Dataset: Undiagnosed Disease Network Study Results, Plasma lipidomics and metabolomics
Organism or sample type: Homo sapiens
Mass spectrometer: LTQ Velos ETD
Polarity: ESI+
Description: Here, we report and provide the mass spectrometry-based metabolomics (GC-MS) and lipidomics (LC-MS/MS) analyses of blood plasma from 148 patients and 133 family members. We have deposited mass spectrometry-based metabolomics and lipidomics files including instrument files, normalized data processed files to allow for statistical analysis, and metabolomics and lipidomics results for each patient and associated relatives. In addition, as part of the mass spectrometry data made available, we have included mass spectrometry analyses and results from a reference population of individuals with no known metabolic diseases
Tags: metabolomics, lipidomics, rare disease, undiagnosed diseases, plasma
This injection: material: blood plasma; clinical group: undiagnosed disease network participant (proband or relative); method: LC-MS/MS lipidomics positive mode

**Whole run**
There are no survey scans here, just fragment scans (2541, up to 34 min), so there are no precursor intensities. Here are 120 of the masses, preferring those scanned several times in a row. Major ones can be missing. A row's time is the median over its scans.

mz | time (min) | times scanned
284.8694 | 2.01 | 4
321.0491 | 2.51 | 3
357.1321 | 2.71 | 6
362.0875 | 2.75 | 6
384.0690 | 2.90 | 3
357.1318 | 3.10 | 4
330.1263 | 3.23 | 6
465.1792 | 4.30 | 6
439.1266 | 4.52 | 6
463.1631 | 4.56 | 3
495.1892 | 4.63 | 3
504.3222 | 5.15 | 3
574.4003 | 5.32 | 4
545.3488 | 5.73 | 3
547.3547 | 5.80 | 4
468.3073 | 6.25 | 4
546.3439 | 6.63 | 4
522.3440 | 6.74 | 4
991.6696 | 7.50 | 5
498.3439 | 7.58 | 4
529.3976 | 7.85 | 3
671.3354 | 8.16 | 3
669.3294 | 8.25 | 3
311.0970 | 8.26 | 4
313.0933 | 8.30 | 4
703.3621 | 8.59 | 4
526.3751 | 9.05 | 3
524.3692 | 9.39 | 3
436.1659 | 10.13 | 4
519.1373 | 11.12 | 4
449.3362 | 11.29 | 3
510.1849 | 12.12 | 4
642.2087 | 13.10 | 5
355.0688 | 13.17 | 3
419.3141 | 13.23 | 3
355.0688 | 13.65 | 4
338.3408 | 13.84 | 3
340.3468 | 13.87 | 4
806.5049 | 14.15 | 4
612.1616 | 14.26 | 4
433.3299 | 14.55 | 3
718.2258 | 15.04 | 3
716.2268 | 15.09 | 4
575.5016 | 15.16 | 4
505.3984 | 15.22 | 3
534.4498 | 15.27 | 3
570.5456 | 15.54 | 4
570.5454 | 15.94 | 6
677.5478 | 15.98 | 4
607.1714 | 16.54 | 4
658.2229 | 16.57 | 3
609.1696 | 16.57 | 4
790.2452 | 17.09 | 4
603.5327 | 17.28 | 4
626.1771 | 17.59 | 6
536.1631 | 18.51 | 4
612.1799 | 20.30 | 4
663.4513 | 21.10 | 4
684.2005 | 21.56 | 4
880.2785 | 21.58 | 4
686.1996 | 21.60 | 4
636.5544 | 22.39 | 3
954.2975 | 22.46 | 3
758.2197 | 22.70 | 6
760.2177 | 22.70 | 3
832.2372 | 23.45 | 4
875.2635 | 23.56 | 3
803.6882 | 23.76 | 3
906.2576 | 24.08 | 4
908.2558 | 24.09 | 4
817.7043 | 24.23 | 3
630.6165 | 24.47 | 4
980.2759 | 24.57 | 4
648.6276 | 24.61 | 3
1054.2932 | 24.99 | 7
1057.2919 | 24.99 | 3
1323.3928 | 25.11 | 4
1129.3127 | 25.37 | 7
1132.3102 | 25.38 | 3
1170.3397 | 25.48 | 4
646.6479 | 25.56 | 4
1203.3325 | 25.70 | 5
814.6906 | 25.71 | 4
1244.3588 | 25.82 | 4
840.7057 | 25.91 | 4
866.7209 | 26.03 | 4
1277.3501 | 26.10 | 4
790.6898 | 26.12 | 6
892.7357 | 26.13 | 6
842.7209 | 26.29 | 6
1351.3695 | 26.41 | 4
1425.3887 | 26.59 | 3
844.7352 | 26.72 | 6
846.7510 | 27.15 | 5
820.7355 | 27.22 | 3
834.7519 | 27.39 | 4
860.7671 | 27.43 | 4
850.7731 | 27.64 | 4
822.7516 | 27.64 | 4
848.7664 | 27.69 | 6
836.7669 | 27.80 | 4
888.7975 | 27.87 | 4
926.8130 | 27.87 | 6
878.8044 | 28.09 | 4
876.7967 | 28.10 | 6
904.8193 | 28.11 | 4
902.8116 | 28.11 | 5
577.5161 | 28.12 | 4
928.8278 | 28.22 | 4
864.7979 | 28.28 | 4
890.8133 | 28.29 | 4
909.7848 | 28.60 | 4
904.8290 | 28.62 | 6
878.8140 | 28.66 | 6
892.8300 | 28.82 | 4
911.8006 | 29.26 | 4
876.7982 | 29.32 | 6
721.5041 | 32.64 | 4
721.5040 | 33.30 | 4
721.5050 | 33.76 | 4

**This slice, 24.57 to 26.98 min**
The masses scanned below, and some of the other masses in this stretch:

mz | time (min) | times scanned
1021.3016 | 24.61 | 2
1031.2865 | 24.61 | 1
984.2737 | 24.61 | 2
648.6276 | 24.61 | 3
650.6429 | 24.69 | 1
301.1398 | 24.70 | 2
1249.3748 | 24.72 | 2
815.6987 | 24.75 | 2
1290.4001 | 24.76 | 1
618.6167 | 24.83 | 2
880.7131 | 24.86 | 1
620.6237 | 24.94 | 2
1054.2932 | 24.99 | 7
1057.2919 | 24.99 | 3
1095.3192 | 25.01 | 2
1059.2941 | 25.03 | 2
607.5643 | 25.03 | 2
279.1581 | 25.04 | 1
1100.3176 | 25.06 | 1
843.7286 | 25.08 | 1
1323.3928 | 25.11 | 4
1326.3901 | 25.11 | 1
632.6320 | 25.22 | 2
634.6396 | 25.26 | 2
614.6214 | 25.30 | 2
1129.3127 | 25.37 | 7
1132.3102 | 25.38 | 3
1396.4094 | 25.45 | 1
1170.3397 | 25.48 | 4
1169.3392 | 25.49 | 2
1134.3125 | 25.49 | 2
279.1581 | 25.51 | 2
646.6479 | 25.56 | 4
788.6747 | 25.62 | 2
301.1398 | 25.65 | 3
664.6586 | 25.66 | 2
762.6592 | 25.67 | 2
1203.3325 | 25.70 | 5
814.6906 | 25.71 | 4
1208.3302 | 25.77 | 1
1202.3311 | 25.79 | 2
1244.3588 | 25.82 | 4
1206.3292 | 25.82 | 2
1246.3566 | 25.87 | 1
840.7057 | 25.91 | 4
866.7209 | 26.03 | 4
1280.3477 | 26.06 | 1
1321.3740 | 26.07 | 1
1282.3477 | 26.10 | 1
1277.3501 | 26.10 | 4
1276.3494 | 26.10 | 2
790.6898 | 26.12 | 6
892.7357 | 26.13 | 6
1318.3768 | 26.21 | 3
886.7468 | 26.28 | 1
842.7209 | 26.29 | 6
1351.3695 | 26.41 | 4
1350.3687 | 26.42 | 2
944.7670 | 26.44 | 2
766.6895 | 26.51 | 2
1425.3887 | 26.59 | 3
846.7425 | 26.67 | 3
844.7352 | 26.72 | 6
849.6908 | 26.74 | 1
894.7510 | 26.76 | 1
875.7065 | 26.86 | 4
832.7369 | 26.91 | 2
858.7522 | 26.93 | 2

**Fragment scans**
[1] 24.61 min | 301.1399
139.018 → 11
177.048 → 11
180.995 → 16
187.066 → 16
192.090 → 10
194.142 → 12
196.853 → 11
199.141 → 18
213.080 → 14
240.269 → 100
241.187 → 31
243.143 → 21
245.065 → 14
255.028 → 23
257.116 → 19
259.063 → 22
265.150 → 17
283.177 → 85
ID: Tentative composition C16H22NaO4+.

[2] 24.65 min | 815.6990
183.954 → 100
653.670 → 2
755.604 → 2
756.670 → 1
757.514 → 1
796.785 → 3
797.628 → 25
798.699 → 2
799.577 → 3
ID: Tentative composition C47H96N2O6P+. This scan alone may not settle the call.

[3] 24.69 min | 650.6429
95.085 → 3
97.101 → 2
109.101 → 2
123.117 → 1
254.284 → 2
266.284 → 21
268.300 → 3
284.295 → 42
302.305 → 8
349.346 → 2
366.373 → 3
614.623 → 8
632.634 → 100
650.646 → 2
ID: A weak lead: Cer 42:1;O2, C42H83NO3, [M+H]+. Estimated probability 0.67.
Peak assignments:
- m/z 266.284 C18H36N+
- m/z 284.295 C18H38NO+
- m/z 302.305 C18H40NO2+
- m/z 614.623 C42H80NO+ loss of 2 H2O
- m/z 632.634 C42H82NO2+ loss of H2O
- m/z 650.646 C42H84NO3+ (precursor)

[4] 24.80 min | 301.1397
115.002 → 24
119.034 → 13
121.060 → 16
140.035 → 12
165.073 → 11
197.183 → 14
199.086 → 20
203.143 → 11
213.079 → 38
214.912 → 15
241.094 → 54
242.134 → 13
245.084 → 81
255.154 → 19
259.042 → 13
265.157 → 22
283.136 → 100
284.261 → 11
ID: Tentative composition C16H22NaO4+.

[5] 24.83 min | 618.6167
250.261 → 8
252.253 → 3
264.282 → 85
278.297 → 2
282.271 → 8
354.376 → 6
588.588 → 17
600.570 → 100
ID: Likely inorganic or metal-containing ion. Estimated probability 0.80.

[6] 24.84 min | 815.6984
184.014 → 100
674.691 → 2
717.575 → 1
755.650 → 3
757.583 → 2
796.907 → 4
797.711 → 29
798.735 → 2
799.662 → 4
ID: Composition C47H96N2O6P+; not identified further. This scan alone may not settle the call.

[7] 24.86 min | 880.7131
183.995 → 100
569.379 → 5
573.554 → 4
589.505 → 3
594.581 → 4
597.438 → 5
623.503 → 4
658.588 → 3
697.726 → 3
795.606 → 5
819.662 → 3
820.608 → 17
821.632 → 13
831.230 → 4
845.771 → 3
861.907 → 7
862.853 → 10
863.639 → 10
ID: Tentative composition C52H99NO7P+. This scan alone may not settle the call.

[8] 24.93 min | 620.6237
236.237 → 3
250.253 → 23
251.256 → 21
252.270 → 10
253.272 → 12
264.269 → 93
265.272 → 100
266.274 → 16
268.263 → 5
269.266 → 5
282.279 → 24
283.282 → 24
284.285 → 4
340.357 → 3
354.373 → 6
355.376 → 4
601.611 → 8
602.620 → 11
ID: Tentative composition C41H80NO2+. The selected precursor is its M+2 isotope peak.

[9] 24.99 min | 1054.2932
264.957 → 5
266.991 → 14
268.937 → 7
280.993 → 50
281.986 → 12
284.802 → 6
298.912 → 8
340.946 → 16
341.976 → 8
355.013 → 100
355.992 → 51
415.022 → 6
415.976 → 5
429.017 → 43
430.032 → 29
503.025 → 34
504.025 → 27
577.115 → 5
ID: Likely siloxane background ion. This scan alone may not settle the call. Estimated probability 0.93.

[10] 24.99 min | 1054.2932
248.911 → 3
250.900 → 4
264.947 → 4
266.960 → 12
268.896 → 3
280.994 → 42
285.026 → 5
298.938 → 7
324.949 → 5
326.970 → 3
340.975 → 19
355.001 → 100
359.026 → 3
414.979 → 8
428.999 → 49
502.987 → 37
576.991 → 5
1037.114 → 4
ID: Likely siloxane background ion. This scan alone may not settle the call. Estimated probability 0.93.

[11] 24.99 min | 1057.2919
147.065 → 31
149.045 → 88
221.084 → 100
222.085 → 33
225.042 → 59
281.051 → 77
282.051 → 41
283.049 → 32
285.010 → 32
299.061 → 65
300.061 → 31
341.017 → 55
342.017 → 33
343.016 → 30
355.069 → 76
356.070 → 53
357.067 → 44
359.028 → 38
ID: Fragments with one fitting formula: 149.045 C5H9O5+, 147.065 C6H11O4+. No confident formula. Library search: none.

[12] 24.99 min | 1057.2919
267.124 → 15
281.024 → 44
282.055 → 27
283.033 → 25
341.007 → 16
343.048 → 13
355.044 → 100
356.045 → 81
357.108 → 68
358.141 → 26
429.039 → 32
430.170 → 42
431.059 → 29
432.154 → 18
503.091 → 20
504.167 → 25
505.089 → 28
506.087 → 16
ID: Likely siloxane background ion. This scan alone may not settle the call. Estimated probability 0.93.

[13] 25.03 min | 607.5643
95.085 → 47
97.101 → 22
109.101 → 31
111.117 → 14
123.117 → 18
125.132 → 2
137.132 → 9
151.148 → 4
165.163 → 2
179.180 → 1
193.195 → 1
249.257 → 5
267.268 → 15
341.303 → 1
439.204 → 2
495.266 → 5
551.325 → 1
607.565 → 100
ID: Composition C39H75O4+; not identified further. Estimated probability 1.00. Class: Glycerolipids.
Peak assignments:
- m/z 95.085 C7H11+
- m/z 97.101 C7H13+
- m/z 109.101 C8H13+
- m/z 111.117 C8H15+
- m/z 123.117 C9H15+
- m/z 125.132 C9H17+
- m/z 137.132 C10H17+
- m/z 151.148 C11H19+
- m/z 249.257 C18H33+
- m/z 267.268 C18H35O+
- m/z 607.565 C39H75O4+ (precursor)

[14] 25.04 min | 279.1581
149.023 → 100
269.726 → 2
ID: Likely formula C16H22O4 ([M+H]+, ion C16H23O4+). Estimated probability 0.73. Class: Benzene and substituted derivatives. This scan alone may not settle the call.
Candidates for C16H22O4 [M+H]+, with the chance of each:
- Octyl hydrogen phthalate, CCCCCCCCOC(=O)c1ccccc1C(=O)O (0.24)
- Dibutyl phthalate, CCCCOC(=O)c1ccccc1C(=O)OCCCC (0.07)
- Diisobutyl phthalate, CC(C)COC(=O)c1ccccc1C(=O)OCC(C)C (0.07)
- none of these (0.62)
Peak assignments:
- m/z 149.023 C8H5O3+

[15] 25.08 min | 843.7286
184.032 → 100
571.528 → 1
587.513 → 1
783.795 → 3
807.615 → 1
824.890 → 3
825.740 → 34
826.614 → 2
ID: Tentative composition C49H100N2O6P+. This scan alone may not settle the call.

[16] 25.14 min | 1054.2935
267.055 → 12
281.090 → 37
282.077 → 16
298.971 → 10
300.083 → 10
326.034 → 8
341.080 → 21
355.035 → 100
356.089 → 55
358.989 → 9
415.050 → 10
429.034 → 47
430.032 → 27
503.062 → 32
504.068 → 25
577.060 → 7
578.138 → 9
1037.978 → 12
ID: Likely siloxane background ion. This scan alone may not settle the call. Estimated probability 0.93.

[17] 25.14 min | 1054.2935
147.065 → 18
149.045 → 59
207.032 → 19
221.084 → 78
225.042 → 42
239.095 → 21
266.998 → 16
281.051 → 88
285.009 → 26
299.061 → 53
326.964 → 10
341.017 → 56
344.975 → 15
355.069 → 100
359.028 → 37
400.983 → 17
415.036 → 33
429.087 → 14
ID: Fragments with one fitting formula: 149.045 C5H9O5+, 147.065 C6H11O4+. No confident formula. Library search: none.

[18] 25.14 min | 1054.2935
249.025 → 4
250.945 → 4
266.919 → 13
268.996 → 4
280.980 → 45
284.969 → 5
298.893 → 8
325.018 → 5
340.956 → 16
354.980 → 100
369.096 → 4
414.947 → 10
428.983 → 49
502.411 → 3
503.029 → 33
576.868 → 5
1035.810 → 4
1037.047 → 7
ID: Likely siloxane background ion. This scan alone may not settle the call. Estimated probability 0.93.

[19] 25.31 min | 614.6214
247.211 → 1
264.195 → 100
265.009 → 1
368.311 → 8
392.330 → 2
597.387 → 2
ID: Tentative composition C42H80NO+. This scan alone may not settle the call. Some main peaks are unassigned, so the spectrum may be mixed.

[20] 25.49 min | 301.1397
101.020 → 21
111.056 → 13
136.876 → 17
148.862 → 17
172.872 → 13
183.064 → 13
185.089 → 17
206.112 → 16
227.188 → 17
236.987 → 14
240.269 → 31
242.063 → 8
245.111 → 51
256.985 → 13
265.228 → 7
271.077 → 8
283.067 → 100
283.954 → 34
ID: Tentative composition C16H22NaO4+. This scan alone may not settle the call.

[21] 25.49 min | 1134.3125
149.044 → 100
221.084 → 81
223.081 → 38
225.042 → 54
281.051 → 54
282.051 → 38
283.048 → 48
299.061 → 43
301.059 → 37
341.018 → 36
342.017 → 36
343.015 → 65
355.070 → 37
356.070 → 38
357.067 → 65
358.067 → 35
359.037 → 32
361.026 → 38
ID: Fragments with one fitting formula: 149.044 C5H9O5+. No confident formula. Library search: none.

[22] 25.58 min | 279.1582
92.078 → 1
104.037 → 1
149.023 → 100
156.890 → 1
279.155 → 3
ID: Likely formula C16H22O4 ([M+H]+, ion C16H23O4+). Estimated probability 0.77. Class: Benzene and substituted derivatives.
Candidates for C16H22O4 [M+H]+, with the chance of each:
- Dibutyl phthalate, CCCCOC(=O)c1ccccc1C(=O)OCCCC (0.27)
- Diisobutyl phthalate, CC(C)COC(=O)c1ccccc1C(=O)OCC(C)C (0.06)
- Octyl hydrogen phthalate, CCCCCCCCOC(=O)c1ccccc1C(=O)O (0.05)
- none of these (0.62)
Peak assignments:
- m/z 149.023 C8H5O3+

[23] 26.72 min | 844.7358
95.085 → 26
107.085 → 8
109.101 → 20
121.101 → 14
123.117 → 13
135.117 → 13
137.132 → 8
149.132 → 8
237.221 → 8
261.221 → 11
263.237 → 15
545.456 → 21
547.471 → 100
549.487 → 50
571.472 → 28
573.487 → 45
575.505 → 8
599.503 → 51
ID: [M+NH4]+ of TG 50:4, C53H94O6 (rule-based lipid annotation).
Peak assignments:
- m/z 95.085 C7H11+
- m/z 107.085 C8H11+
- m/z 109.101 C8H13+
- m/z 121.101 C9H13+
- m/z 123.117 C9H15+
- m/z 135.117 C10H15+
- m/z 137.132 C10H17+
- m/z 149.132 C11H17+
- m/z 237.221 C16H29O+
- m/z 261.221 C18H29O+
- m/z 263.237 C18H31O+
- m/z 545.456 C35H61O4+
- m/z 547.471 C35H63O4+
- m/z 549.487 C35H65O4+
- m/z 571.472 C37H63O4+
- m/z 573.487 C37H65O4+
- m/z 599.503 C39H67O4+

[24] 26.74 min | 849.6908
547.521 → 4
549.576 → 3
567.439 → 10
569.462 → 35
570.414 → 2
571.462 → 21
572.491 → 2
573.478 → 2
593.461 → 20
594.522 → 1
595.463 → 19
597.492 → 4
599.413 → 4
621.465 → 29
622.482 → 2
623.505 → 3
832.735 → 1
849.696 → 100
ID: Elutes with scan 23, and the two masses fit one molecule, C53H94O6, as [M+NH4]+ there and [M+Na]+ here. So this ion is probably C53H94NaO6+.

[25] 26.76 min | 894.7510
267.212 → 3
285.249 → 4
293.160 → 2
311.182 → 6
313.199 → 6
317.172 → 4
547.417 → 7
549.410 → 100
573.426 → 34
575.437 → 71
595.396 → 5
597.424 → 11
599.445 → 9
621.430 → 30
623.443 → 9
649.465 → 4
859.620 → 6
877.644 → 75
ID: Composition C57H100NO6+; not identified further. This scan alone may not settle the call. Some main peaks are unassigned, so the spectrum may be mixed.

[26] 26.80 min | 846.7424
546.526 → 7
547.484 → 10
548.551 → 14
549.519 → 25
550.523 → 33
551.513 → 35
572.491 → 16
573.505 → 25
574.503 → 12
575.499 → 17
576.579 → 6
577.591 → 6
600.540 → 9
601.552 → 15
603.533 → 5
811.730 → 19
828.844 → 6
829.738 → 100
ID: Composition C53H98NO6+; not identified further. The selected precursor is its M+2 isotope peak.

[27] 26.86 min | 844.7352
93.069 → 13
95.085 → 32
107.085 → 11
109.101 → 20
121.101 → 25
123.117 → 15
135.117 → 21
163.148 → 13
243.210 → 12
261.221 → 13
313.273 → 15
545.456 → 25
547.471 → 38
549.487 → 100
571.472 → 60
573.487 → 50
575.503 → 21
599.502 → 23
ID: Lipid: TG 50:4 (C53H94O6, [M+NH4]+).
Peak assignments:
- m/z 93.069 C7H9+
- m/z 95.085 C7H11+
- m/z 107.085 C8H11+
- m/z 109.101 C8H13+
- m/z 121.101 C9H13+
- m/z 123.117 C9H15+
- m/z 135.117 C10H15+
- m/z 163.148 C12H19+
- m/z 243.210 C18H27+
- m/z 261.221 C18H29O+
- m/z 313.273 C19H37O3+
- m/z 545.456 C35H61O4+
- m/z 547.471 C35H63O4+
- m/z 549.487 C35H65O4+
- m/z 571.472 C37H63O4+
- m/z 573.487 C37H65O4+
- m/z 575.503 C37H67O4+
- m/z 599.502 C39H67O4+

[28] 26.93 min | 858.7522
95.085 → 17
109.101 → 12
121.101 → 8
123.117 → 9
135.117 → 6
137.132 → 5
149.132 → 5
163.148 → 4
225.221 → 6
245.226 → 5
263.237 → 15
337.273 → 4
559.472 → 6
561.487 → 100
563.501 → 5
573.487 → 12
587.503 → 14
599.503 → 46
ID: Level 3: TG 51:4 | C54H96O6 | [M+NH4]+.
Peak assignments:
- m/z 95.085 C7H11+
- m/z 109.101 C8H13+
- m/z 121.101 C9H13+
- m/z 123.117 C9H15+
- m/z 135.117 C10H15+
- m/z 137.132 C10H17+
- m/z 149.132 C11H17+
- m/z 225.221 C15H29O+
- m/z 245.226 C18H29+
- m/z 263.237 C18H31O+
- m/z 559.472 C36H63O4+
- m/z 561.487 C36H65O4+
- m/z 563.501 C36H67O4+
- m/z 573.487 C37H65O4+
- m/z 587.503 C38H67O4+
- m/z 599.503 C39H67O4+

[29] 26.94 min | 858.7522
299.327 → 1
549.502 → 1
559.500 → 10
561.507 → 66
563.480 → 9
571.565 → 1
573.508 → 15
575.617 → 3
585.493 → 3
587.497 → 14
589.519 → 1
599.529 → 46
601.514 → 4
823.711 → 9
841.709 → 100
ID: Composition C54H100NO6+; not identified further. This scan alone may not settle the call.

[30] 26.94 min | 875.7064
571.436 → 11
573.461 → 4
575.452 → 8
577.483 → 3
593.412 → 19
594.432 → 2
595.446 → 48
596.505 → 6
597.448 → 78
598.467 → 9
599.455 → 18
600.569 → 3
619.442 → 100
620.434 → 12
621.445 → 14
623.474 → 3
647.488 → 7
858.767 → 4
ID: Composition C55H96NaO6+; not identified further. This scan alone may not settle the call.

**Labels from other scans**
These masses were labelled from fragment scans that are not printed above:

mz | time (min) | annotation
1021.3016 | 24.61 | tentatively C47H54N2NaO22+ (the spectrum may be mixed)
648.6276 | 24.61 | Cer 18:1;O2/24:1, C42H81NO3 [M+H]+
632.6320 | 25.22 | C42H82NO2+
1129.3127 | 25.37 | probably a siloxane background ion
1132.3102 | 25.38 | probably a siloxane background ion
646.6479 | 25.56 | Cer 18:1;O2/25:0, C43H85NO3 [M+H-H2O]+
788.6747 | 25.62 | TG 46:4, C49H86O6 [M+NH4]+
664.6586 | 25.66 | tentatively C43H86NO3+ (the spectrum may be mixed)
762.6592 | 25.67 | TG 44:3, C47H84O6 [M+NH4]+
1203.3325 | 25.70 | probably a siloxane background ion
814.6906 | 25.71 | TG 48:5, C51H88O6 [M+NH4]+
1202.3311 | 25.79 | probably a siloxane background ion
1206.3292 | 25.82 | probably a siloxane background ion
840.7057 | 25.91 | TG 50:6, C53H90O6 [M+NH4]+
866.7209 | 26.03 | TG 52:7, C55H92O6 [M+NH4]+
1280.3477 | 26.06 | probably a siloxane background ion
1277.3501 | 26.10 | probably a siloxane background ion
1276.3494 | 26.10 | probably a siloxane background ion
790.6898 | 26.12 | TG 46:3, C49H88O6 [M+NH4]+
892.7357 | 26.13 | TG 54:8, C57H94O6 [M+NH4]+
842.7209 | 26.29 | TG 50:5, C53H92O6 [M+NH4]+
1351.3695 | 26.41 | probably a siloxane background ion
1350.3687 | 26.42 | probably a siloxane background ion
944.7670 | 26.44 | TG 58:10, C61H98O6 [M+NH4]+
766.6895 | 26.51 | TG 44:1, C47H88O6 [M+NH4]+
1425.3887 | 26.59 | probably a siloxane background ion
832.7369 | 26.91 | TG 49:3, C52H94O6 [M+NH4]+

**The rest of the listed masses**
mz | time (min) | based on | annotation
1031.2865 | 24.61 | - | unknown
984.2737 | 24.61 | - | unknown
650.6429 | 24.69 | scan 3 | tentatively Cer 42:1;O2, C42H83NO3 [M+H]+
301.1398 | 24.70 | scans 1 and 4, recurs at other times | tentatively C16H22NaO4+ (perhaps background, or a peak's tail)
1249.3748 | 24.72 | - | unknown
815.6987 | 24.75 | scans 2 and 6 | tentatively C47H96N2O6P+
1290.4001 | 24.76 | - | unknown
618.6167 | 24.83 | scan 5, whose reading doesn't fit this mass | unknown
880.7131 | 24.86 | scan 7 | tentatively C52H99NO7P+
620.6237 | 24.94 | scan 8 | perhaps an isotope peak of C41H80NO2+
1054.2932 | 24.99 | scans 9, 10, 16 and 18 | probably a siloxane background ion
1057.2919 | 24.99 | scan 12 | probably a siloxane background ion
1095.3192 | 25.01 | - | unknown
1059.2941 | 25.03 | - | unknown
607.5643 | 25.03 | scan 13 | C39H75O4+
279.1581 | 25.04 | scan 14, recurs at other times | probably C16H22O4 [M+H]+ (perhaps background, or a peak's tail)
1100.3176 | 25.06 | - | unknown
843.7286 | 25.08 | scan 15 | tentatively C49H100N2O6P+
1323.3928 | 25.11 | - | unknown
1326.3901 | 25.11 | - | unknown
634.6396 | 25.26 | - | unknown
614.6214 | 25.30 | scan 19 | tentatively C42H80NO+ (the spectrum may be mixed)
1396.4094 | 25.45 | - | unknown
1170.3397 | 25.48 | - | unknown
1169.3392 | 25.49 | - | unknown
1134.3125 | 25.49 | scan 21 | unknown
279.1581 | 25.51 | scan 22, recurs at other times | probably C16H22O4 [M+H]+ (perhaps background, or a peak's tail)
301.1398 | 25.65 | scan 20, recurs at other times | tentatively C16H22NaO4+ (perhaps background, or a peak's tail)
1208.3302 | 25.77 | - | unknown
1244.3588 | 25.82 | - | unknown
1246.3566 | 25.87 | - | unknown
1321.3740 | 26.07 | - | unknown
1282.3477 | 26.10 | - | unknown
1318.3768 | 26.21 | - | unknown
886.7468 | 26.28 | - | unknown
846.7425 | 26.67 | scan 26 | perhaps an isotope peak of C53H98NO6+
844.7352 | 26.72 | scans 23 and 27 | TG 50:4, C53H94O6 [M+NH4]+
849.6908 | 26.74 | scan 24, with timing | probably [M+Na]+ of the molecule that gives 844.7352 (TG 50:4)
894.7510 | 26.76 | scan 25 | probably C57H100NO6+ (the spectrum may be mixed)
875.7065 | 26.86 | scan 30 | probably C55H96NaO6+
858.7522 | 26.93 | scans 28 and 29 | TG 51:4, C54H96O6 [M+NH4]+

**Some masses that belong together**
- At 26.72 min, 2 masses probably come from one molecule, TG 50:4 (C53H94O6): 844.7352 [M+NH4]+ and 849.6908 [M+Na]+.